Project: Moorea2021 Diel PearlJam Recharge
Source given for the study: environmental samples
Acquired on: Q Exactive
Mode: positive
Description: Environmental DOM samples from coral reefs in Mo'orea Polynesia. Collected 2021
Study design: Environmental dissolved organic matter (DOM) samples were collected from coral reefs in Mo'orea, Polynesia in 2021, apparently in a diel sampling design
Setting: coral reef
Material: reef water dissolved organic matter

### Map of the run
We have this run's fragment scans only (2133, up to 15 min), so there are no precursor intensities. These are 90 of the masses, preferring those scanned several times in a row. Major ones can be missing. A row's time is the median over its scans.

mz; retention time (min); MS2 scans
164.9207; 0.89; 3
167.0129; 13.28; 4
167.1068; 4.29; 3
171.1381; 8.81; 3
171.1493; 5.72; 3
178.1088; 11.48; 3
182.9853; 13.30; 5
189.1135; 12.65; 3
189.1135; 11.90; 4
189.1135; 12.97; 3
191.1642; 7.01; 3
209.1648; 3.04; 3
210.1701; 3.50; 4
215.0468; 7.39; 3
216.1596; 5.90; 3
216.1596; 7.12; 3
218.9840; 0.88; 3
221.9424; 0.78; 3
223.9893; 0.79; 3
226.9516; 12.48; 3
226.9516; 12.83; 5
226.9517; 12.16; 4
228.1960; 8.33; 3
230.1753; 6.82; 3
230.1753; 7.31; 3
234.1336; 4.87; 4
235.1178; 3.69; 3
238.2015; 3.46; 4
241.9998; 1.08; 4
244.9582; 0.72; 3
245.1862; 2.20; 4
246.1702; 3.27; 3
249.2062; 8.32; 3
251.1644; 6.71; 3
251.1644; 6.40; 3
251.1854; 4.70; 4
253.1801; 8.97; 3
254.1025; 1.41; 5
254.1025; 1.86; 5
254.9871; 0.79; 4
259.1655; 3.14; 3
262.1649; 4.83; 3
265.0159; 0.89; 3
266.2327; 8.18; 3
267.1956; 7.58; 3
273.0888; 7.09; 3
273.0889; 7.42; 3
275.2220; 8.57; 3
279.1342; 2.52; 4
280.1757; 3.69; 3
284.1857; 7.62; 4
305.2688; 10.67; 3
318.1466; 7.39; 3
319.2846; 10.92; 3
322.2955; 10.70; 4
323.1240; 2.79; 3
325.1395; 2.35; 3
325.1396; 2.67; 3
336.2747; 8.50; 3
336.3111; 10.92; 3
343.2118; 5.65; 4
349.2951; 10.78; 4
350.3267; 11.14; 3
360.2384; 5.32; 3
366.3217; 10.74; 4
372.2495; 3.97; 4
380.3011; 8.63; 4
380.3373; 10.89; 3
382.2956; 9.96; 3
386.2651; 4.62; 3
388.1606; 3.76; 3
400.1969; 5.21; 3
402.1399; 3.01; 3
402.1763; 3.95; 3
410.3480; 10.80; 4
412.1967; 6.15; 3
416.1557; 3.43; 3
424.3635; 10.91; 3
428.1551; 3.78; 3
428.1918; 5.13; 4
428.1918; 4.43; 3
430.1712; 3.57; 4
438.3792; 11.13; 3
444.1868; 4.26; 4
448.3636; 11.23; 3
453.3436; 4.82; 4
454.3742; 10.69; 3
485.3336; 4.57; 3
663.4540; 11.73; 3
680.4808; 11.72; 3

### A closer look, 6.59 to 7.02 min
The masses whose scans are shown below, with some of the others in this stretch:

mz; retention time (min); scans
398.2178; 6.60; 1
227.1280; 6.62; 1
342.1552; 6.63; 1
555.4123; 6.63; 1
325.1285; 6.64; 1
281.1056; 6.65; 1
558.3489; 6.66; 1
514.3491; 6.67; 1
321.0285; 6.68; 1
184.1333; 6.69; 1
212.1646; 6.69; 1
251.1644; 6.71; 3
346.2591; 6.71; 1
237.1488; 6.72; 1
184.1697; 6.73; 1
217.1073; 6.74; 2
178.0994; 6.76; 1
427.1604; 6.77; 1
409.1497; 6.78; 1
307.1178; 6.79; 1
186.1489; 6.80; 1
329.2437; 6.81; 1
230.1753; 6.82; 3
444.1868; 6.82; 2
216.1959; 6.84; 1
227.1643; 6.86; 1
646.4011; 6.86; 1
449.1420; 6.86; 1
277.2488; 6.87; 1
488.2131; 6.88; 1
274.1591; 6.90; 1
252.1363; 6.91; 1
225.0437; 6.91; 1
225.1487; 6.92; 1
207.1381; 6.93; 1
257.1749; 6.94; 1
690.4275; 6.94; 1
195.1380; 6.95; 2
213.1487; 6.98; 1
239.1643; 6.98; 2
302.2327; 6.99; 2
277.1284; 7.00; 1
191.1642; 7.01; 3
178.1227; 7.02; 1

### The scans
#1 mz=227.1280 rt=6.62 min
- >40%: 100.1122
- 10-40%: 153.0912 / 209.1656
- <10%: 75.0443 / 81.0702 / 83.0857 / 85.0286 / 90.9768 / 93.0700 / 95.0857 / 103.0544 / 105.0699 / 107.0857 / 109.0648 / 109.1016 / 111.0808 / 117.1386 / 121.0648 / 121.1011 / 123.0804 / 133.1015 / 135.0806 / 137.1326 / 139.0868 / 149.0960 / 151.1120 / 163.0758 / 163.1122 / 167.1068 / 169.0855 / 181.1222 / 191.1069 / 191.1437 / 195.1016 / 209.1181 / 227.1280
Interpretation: C12H19O4+; most likely C12H18O4 as [M+H]+. No structure assigned. Much of the strong signal is not assigned to this ion.

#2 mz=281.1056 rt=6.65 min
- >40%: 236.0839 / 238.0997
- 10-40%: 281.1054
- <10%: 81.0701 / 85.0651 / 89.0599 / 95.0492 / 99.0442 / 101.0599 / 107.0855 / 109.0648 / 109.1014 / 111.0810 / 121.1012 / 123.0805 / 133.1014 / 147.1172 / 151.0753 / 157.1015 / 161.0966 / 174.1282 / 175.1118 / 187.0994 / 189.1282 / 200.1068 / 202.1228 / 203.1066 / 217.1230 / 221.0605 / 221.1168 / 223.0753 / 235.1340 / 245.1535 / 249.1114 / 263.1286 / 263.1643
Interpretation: Best ion formula, uncertain: C14H18ClN2O2+. Estimated probability 0.78.
Peaks:
- 95.0492 = C6H7O+ (C8H11ClN2O lost)
- 109.0648 = C7H9O+ (C7H9ClN2O lost)
- 121.1012 = C9H13+ (C5H5ClN2O2 lost)
- 123.0805 = C8H11O+ (C6H7ClN2O lost)
- 133.1014 = C10H13+ (C4H5ClN2O2 lost)
- 161.0966 = C11H13O+ (C3H5ClN2O lost)
- 236.0839 = C13H15ClNO+ (CH3NO lost)
- 238.0997 = C13H17ClNO+ (HNCO lost)
- 281.1054 = C14H18ClN2O2+ (precursor)

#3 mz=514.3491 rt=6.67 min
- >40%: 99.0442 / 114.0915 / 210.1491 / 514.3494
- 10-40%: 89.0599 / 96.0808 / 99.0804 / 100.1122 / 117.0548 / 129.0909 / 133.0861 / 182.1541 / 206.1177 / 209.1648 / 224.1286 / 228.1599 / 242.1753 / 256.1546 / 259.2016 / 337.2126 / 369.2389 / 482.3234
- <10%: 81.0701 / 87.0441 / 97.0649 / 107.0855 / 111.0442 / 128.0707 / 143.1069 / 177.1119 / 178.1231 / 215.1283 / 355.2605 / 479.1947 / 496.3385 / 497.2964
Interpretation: [M+H]+ of C26H47N3O7; a weak lead is COC(=O)CCCCCNC(=O)CCCCCNC(=O)CCCCCNC(=O)CCCCC(=O)OC or something close to it. Estimated probability 0.51. Likely class: Fatty Acyls.
Peaks:
- 81.0701 = C6H9+
- 87.0441 = C4H7O2+
- 96.0808 = C6H10N+
- 97.0649 = C6H9O+
- 99.0442 = C5H7O2+
- 99.0804 = C6H11O+
- 100.1122 = C6H14N+
- 107.0855 = C8H11+
- 111.0442 = C6H7O2+
- 114.0915 = C6H12NO+
- 117.0548 = C5H9O3+
- 128.0707 = C6H10NO2+
- 129.0909 = C7H13O2+
- 143.1069 = C8H15O2+
- 178.1231 = C11H16NO+
- 182.1541 = C11H20NO+
- 206.1177 = C12H16NO2+
- 209.1648 = C12H21N2O+
- 210.1491 = C12H20NO2+
- 215.1283 = C11H19O4+
- 224.1286 = C12H18NO3+
- 228.1599 = C12H22NO3+
- 242.1753 = C13H24NO3+
- 256.1546 = C13H22NO4+
- 259.2016 = C13H27N2O3+
- 337.2126 = C18H29N2O4+ (C8H19NO3 lost)
- 355.2605 = C19H35N2O4+ (C7H13NO3 lost)
- 369.2389 = C19H33N2O5+ (C7H15NO2 lost)
- 482.3234 = C25H44N3O6+ (CH4O lost)
- 496.3385 = C26H46N3O6+ (H2O lost)
- 514.3494 = C26H48N3O7+ (precursor)
Possible structures for C26H47N3O7 [M+H]+ (probability):
- COC(=O)CCCCCNC(=O)CCCCCNC(=O)CCCCCNC(=O)CCCCC(=O)OC 0.27
- not listed 0.73

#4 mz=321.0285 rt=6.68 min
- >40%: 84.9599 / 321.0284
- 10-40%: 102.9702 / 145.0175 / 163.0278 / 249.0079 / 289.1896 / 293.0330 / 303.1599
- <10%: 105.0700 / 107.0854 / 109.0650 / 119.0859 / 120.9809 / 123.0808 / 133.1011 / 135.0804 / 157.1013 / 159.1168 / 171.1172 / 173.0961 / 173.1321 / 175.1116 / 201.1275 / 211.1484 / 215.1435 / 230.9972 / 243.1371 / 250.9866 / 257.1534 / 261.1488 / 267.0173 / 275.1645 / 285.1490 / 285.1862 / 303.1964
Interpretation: Losses from the precursor: CO to 293.0330. Fragments with one fitting formula: 135.0804 C9H11O+, 123.0808 C8H11O+, 119.0859 C9H11+, 109.0650 C7H9O+, 107.0854 C8H11+, 105.0700 C8H9+. Formula: undetermined. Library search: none.

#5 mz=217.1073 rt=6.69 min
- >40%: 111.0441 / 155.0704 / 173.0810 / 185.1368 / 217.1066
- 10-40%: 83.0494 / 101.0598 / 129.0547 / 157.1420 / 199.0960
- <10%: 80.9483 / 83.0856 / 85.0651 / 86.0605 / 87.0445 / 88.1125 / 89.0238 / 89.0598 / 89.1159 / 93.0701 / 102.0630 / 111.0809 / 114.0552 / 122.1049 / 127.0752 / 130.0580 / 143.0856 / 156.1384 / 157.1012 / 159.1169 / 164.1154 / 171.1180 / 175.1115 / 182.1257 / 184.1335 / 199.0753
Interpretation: [M+H]+ of C10H16O5; a weak lead is Lactone G (AA-DEG), O=C1CCCCC(=O)OCCOCCO1 or something close to it. Estimated probability 0.59.
Peaks:
- 83.0494 = C5H7O+ (C5H10O4 lost)
- 89.0598 = C4H9O2+ (C6H8O3 lost)
- 101.0598 = C5H9O2+ (C5H8O3 lost)
- 111.0441 = C6H7O2+ (C4H10O3 lost)
- 127.0752 = C7H11O2+ (C3H6O3 lost)
- 129.0547 = C6H9O3+ (C4H8O2 lost)
- 155.0704 = C8H11O3+ (C2H6O2 lost)
- 173.0810 = C8H13O4+ (C2H4O lost)
- 199.0960 = C10H15O4+ (H2O lost)
- 217.1066 = C10H17O5+ (precursor)
Possible structures for C10H16O5 [M+H]+ (probability):
- Lactone G (AA-DEG), O=C1CCCCC(=O)OCCOCCO1 0.41
- not listed 0.59

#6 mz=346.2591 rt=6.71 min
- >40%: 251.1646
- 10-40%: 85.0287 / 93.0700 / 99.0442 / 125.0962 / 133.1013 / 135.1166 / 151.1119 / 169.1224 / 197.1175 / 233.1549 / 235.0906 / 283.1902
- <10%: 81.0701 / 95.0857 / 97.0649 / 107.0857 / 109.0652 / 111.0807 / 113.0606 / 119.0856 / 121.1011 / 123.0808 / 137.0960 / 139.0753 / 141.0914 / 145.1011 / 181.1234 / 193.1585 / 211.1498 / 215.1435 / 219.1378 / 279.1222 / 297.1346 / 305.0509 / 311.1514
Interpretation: C18H36NO5+; most likely C18H32O5 as [M+NH4]+. No structure assigned. Estimated probability 0.81.
Peaks:
- 81.0701 = C6H9+
- 85.0287 = C4H5O2+
- 93.0700 = C7H9+
- 95.0857 = C7H11+
- 97.0649 = C6H9O+
- 99.0442 = C5H7O2+
- 107.0857 = C8H11+
- 109.0652 = C7H9O+
- 111.0807 = C7H11O+
- 113.0606 = C6H9O2+
- 119.0856 = C9H11+
- 121.1011 = C9H13+
- 123.0808 = C8H11O+
- 125.0962 = C8H13O+
- 133.1013 = C10H13+
- 135.1166 = C10H15+
- 137.0960 = C9H13O+
- 139.0753 = C8H11O2+
- 141.0914 = C8H13O2+
- 145.1011 = C11H13+
- 151.1119 = C10H15O+
- 169.1224 = C10H17O2+ (C8H19NO3 lost)
- 181.1234 = C11H17O2+
- 215.1435 = C15H19O+
- 251.1646 = C15H23O3+
- 283.1902 = C16H27O4+

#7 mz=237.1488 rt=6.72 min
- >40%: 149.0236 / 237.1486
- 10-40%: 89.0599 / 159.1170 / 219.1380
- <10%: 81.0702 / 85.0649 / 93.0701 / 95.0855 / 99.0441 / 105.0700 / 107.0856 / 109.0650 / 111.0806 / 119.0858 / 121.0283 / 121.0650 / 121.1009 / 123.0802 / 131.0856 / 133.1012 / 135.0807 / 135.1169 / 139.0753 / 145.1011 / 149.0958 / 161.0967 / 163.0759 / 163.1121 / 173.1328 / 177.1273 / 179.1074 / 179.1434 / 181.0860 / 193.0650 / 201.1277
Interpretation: C14H21O3+; most likely C14H20O3 as [M+H]+. No structure assigned.

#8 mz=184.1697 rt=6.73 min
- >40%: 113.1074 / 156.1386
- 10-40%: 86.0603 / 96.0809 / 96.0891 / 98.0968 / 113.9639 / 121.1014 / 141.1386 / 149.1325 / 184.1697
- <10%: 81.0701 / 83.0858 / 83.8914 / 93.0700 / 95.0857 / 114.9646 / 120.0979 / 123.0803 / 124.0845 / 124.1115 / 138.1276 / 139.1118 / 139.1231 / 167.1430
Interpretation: C11H22NO+; most likely C11H21NO as [M+H]+. No structure assigned. Estimated probability 0.83.
Peaks:
- 81.0701 = C6H9+ (C5H13NO lost)
- 83.0858 = C6H11+ (C5H11NO lost)
- 86.0603 = C4H8NO+ (C7H14 lost)
- 93.0700 = C7H9+
- 95.0857 = C7H11+ (C4H11NO lost)
- 96.0809 = C6H10N+ (C5H12O lost)
- 98.0968 = C6H12N+ (C5H10O lost)
- 121.1014 = C9H13+
- 124.1115 = C8H14N+ (C3H8O lost)
- 138.1276 = C9H16N+ (C2H6O lost)
- 139.1118 = C9H15O+ (C2H7N lost)
- 149.1325 = C11H17+ (H2O + NH3 lost)
- 156.1386 = C9H18NO+ (C2H4 lost)
- 167.1430 = C11H19O+ (NH3 lost)
- 184.1697 = C11H22NO+ (precursor)

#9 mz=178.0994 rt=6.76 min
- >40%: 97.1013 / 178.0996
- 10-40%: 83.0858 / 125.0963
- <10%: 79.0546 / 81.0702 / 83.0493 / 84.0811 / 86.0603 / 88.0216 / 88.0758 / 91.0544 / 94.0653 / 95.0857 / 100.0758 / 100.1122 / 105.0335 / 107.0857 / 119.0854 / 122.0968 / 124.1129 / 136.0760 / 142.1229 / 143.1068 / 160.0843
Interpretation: [M+H]+ of C8H16ClNO; best candidate, uncertain: 8-chlorooctanamide, NC(=O)CCCCCCCCl. Estimated probability 0.64. Likely class: Fatty Acyls.
Peaks:
- 79.0546 = C6H7+
- 81.0702 = C6H9+
- 83.0858 = C6H11+ (C2H6ClNO lost)
- 86.0603 = C4H8NO+ (C4H9Cl lost)
- 97.1013 = C7H13+ (CH4ClNO lost)
- 100.0758 = C5H10NO+ (C3H7Cl lost)
- 100.1122 = C6H14N+ (C2H3ClO lost)
- 142.1229 = C8H16NO+ (HCl lost)
- 178.0996 = C8H17ClNO+ (precursor)
Possible structures for C8H16ClNO [M+H]+ (probability):
- 8-chlorooctanamide, NC(=O)CCCCCCCCl 0.64
- not listed 0.36

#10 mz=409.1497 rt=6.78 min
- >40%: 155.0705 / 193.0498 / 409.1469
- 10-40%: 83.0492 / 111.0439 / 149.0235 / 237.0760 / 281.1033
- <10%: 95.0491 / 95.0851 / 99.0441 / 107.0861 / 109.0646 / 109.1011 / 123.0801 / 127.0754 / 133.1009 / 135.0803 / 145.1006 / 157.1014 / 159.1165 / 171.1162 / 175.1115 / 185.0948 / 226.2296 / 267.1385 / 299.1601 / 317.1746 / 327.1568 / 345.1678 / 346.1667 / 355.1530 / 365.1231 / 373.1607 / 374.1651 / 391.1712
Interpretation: Ranked ion formulas (unconfirmed): C20H25O9+ 0.82. Top candidate: [M+H]+ of C20H24O9. If C20H25O9+: fragments: 365.1231 C18H21O8+, 281.1033 C14H17O6+, 267.1385 C18H19O2+, 237.0760 C12H13O5+, 193.0498 C10H9O4+, 175.1115 C12H15O+, 171.1162 C13H15+, 159.1165 C12H15+, 157.1014 C12H13+, 155.0705 C8H11O3+, 149.0235 C8H5O3+, 145.1006 C11H13+, 135.0803 C9H11O+, 133.1009 C10H13+, 127.0754 C7H11O2+, 123.0801 C8H11O+, 111.0439 C6H7O2+, 109.1011 C8H13+, 109.0646 C7H9O+, 107.0861 C8H11+, 99.0441 C5H7O2+, 95.0851 C7H11+, 95.0491 C6H7O+, 83.0492 C5H7O+. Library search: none.

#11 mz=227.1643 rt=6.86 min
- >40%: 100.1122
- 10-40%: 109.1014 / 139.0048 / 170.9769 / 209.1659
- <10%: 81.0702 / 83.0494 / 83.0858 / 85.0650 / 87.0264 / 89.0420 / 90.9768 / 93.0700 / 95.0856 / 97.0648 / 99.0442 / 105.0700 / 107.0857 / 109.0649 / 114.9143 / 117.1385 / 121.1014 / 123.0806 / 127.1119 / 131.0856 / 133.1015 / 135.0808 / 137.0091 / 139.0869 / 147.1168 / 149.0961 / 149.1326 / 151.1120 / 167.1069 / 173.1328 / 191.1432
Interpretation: C13H23O3+; most likely C13H22O3 as [M+H]+. No structure assigned. Much of the strong signal is not assigned to this ion.

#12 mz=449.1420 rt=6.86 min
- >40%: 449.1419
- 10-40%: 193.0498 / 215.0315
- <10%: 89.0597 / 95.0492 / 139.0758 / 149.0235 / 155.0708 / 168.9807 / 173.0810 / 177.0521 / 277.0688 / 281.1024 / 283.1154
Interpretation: C20H26NaO10+; most likely C20H26O10 as [M+Na]+. No structure assigned. Estimated probability 0.85.
Peaks:
- 89.0597 = C4H9O2+
- 95.0492 = C6H7O+
- 139.0758 = C8H11O2+
- 149.0235 = C8H5O3+
- 155.0708 = C8H11O3+
- 173.0810 = C8H13O4+
- 193.0498 = C10H9O4+
- 215.0315 = C10H8NaO4+
- 277.0688 = C12H14NaO6+ (C8H12O4 lost)
- 281.1024 = C14H17O6+ (C6H9NaO4 lost)
- 283.1154 = C12H20NaO6+ (C8H6O4 lost)
- 449.1419 = C20H26NaO10+ (precursor)
Possible structures for C20H26O10 [M+Na]+ (probability):
- O=C(O)CCCCC(=O)OCCOCCOCCOC(=O)c1ccc(C(=O)O)cc1 (in silico) 0.12
- not listed 0.88

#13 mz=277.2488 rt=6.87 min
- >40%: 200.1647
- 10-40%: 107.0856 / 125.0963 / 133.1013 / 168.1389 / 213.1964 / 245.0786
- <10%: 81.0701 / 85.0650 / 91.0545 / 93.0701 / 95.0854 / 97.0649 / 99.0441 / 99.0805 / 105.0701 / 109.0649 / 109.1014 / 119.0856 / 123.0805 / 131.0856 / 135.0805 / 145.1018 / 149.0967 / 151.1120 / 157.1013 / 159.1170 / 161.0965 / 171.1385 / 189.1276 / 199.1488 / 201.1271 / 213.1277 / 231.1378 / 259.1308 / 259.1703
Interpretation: Fragments with one fitting formula: 99.0805 C6H11O+. Ranked ion formulas (unconfirmed): C14H33N2O3+ 0.29. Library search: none.

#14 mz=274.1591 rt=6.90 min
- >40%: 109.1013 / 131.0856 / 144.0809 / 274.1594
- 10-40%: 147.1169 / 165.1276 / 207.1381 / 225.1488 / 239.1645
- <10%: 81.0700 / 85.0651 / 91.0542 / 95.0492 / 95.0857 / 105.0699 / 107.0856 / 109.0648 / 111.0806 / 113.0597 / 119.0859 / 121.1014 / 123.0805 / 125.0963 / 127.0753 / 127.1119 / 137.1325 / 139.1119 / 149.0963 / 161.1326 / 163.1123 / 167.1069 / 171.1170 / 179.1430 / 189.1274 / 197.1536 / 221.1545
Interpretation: C20H20N+; most likely C20H19N as [M+H]+. No structure assigned. Estimated probability 0.88.
Peaks:
- 107.0856 = C8H11+ (C12H9N lost)
- 109.1013 = C8H13+ (C12H7N lost)
- 121.1014 = C9H13+ (C11H7N lost)
- 131.0856 = C10H11+ (C10H9N lost)
- 144.0809 = C10H10N+ (C10H10 lost)
- 147.1169 = C11H15+ (C9H5N lost)
- 274.1594 = C20H20N+ (precursor)

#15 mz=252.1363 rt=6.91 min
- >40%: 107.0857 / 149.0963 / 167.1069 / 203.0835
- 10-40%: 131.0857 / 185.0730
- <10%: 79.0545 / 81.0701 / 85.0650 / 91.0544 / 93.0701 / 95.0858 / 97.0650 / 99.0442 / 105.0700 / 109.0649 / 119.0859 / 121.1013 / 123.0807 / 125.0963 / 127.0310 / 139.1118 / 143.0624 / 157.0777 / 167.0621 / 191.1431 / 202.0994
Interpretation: Best ion formula, uncertain: C11H23ClNO3+. Estimated probability 0.67.
Peaks:
- 79.0545 = C6H7+
- 85.0650 = C5H9O+ (C6H14ClNO2 lost)
- 105.0700 = C8H9+
- 107.0857 = C8H11+
- 109.0649 = C7H9O+
- 121.1013 = C9H13+
- 125.0963 = C8H13O+
- 127.0310 = C7H8Cl+
- 131.0857 = C10H11+
- 143.0624 = C8H12Cl+
- 185.0730 = C10H14ClO+
- 203.0835 = C10H16ClO2+

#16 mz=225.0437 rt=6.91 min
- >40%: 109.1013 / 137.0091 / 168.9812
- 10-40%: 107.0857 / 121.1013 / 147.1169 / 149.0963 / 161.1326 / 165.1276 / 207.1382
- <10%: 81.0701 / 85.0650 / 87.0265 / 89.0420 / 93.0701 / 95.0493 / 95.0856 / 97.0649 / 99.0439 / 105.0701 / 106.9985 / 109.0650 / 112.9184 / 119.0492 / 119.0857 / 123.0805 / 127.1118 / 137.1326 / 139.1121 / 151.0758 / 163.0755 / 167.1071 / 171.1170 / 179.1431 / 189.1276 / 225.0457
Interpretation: Losses from the precursor: C4H8 to 168.9812. Fragments with one fitting formula: 109.0650 C7H9O+, 85.0650 C5H9O+, 81.0701 C6H9+. Formula: undetermined. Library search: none.

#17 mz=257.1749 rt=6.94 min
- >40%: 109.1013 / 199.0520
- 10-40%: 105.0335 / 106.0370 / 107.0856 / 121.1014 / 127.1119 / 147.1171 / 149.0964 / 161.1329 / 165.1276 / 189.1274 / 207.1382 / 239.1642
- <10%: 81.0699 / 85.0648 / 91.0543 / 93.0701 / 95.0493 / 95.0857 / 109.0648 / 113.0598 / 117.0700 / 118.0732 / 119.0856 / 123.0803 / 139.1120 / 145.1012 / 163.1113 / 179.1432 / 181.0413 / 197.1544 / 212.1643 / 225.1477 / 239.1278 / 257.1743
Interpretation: C14H25O4+; most likely C14H24O4 as [M+H]+. No structure assigned. Estimated probability 0.90.
Peaks:
- 81.0699 = C6H9+ (C8H16O4 lost)
- 85.0648 = C5H9O+ (C9H16O3 lost)
- 91.0543 = C7H7+
- 93.0701 = C7H9+ (C7H16O4 lost)
- 95.0493 = C6H7O+ (C8H18O3 lost)
- 95.0857 = C7H11+ (C7H14O4 lost)
- 105.0335 = C7H5O+
- 107.0856 = C8H11+ (C6H14O4 lost)
- 109.0648 = C7H9O+ (C7H16O3 lost)
- 109.1013 = C8H13+ (C6H12O4 lost)
- 113.0598 = C6H9O2+ (C8H16O2 lost)
- 117.0700 = C9H9+
- 119.0856 = C9H11+
- 121.1014 = C9H13+ (C5H12O4 lost)
- 123.0803 = C8H11O+ (C6H14O3 lost)
- 127.1119 = C8H15O+ (C6H10O3 lost)
- 139.1120 = C9H15O+ (C5H10O3 lost)
- 145.1012 = C11H13+
- 147.1171 = C11H15+
- 161.1329 = C12H17+
- 163.1113 = C11H15O+
- 165.1276 = C11H17O+ (C3H8O3 lost)
- 179.1432 = C12H19O+ (C2H6O3 lost)
- 189.1274 = C13H17O+
- 197.1544 = C12H21O2+ (C2H4O2 lost)
- 207.1382 = C13H19O2+
- 239.1642 = C14H23O3+ (H2O lost)
- 257.1743 = C14H25O4+ (precursor)

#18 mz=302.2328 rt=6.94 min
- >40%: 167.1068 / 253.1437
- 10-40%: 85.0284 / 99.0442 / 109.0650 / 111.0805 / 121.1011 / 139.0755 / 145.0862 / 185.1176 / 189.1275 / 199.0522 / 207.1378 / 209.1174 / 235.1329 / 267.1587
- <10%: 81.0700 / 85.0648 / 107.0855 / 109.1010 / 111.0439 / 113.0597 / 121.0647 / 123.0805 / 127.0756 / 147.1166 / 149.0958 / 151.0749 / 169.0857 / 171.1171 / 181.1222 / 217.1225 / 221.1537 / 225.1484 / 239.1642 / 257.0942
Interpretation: Best ion formula, uncertain: C16H32NO4+. This scan alone may not settle the call. Much of the strong signal is not assigned to this ion.

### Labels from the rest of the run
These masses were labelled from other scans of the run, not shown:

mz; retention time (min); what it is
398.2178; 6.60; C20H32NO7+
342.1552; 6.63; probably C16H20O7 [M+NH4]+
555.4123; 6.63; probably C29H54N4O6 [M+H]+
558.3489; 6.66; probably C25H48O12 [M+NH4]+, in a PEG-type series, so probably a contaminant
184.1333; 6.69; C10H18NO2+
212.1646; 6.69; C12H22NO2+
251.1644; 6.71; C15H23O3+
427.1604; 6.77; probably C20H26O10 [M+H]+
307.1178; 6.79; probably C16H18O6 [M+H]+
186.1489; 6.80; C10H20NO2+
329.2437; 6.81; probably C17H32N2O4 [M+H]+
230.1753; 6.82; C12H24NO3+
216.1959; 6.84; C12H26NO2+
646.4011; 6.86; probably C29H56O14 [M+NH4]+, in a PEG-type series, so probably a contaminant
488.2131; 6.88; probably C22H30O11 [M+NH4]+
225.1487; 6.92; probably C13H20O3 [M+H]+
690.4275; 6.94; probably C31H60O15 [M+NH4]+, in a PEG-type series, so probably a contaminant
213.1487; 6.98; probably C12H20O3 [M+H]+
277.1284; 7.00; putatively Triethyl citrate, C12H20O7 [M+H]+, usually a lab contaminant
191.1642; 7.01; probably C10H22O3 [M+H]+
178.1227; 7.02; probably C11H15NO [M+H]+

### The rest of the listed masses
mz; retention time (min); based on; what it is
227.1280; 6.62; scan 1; probably C12H18O4 [M+H]+ (the spectrum may be mixed)
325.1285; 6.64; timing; probably [M+H]+ of the molecule that gives 342.1552 (C16H20O7)
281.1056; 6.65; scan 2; tentatively C14H18ClN2O2+
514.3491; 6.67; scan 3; tentatively COC(=O)CCCCCNC(=O)CCCCCNC(=O)CCCCCNC(=O)CCCCC(=O)OC or an isomer, C26H47N3O7 [M+H]+, usually a lab contaminant
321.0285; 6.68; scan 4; no label
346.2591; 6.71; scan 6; probably C18H32O5 [M+NH4]+
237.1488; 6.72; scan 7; probably C14H20O3 [M+H]+
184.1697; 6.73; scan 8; probably C11H21NO [M+H]+
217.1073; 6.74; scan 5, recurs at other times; tentatively Lactone G (AA-DEG) or an isomer, C10H16O5 [M+H]+, usually a lab contaminant (perhaps background, or a peak's tail)
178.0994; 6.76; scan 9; tentatively 8-chlorooctanamide, C8H16ClNO [M+H]+
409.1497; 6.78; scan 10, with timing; probably [M+H-H2O]+ of the molecule that gives 427.1604 (C20H26O10)
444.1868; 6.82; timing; probably [M+NH4]+ of the molecule that gives 449.1420 (C20H26O10)
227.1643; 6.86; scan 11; probably C13H22O3 [M+H]+ (the spectrum may be mixed)
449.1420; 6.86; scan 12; probably C20H26O10 [M+Na]+
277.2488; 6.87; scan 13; no label
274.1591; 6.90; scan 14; probably C20H19N [M+H]+
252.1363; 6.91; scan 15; tentatively C11H23ClNO3+
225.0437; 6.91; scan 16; no label
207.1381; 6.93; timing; probably [M+H-H2O]+ of the molecule that gives 225.1487 (C13H20O3)
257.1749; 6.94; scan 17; probably C14H24O4 [M+H]+
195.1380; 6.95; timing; probably [M+H-H2O]+ of the molecule that gives 213.1487 (C12H20O3)
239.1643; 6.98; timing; probably [M+H-H2O]+ of the molecule that gives 257.1749 (C14H24O4)
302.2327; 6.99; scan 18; tentatively C16H32NO4+ (the spectrum may be mixed)

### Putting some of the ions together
- At 6.63 min, 2 masses probably come from one molecule, C16H20O7: 342.1552 [M+NH4]+ and 325.1285 [M+H]+.
- At 6.77 min, 2 masses probably come from one molecule, C20H26O10: 427.1604 [M+H]+ and 409.1497 [M+H-H2O]+.
- At 6.86 min, 2 masses probably come from one molecule, C20H26O10: 449.1420 [M+Na]+ and 444.1868 [M+NH4]+.
- At 6.92 min, 2 masses probably come from one molecule, C13H20O3: 225.1487 [M+H]+ and 207.1381 [M+H-H2O]+.
- At 6.94 min, 2 masses probably come from one molecule, C14H24O4: 257.1749 [M+H]+ and 239.1643 [M+H-H2O]+.
- At 6.98 min, 2 masses probably come from one molecule, C12H20O3: 213.1487 [M+H]+ and 195.1380 [M+H-H2O]+.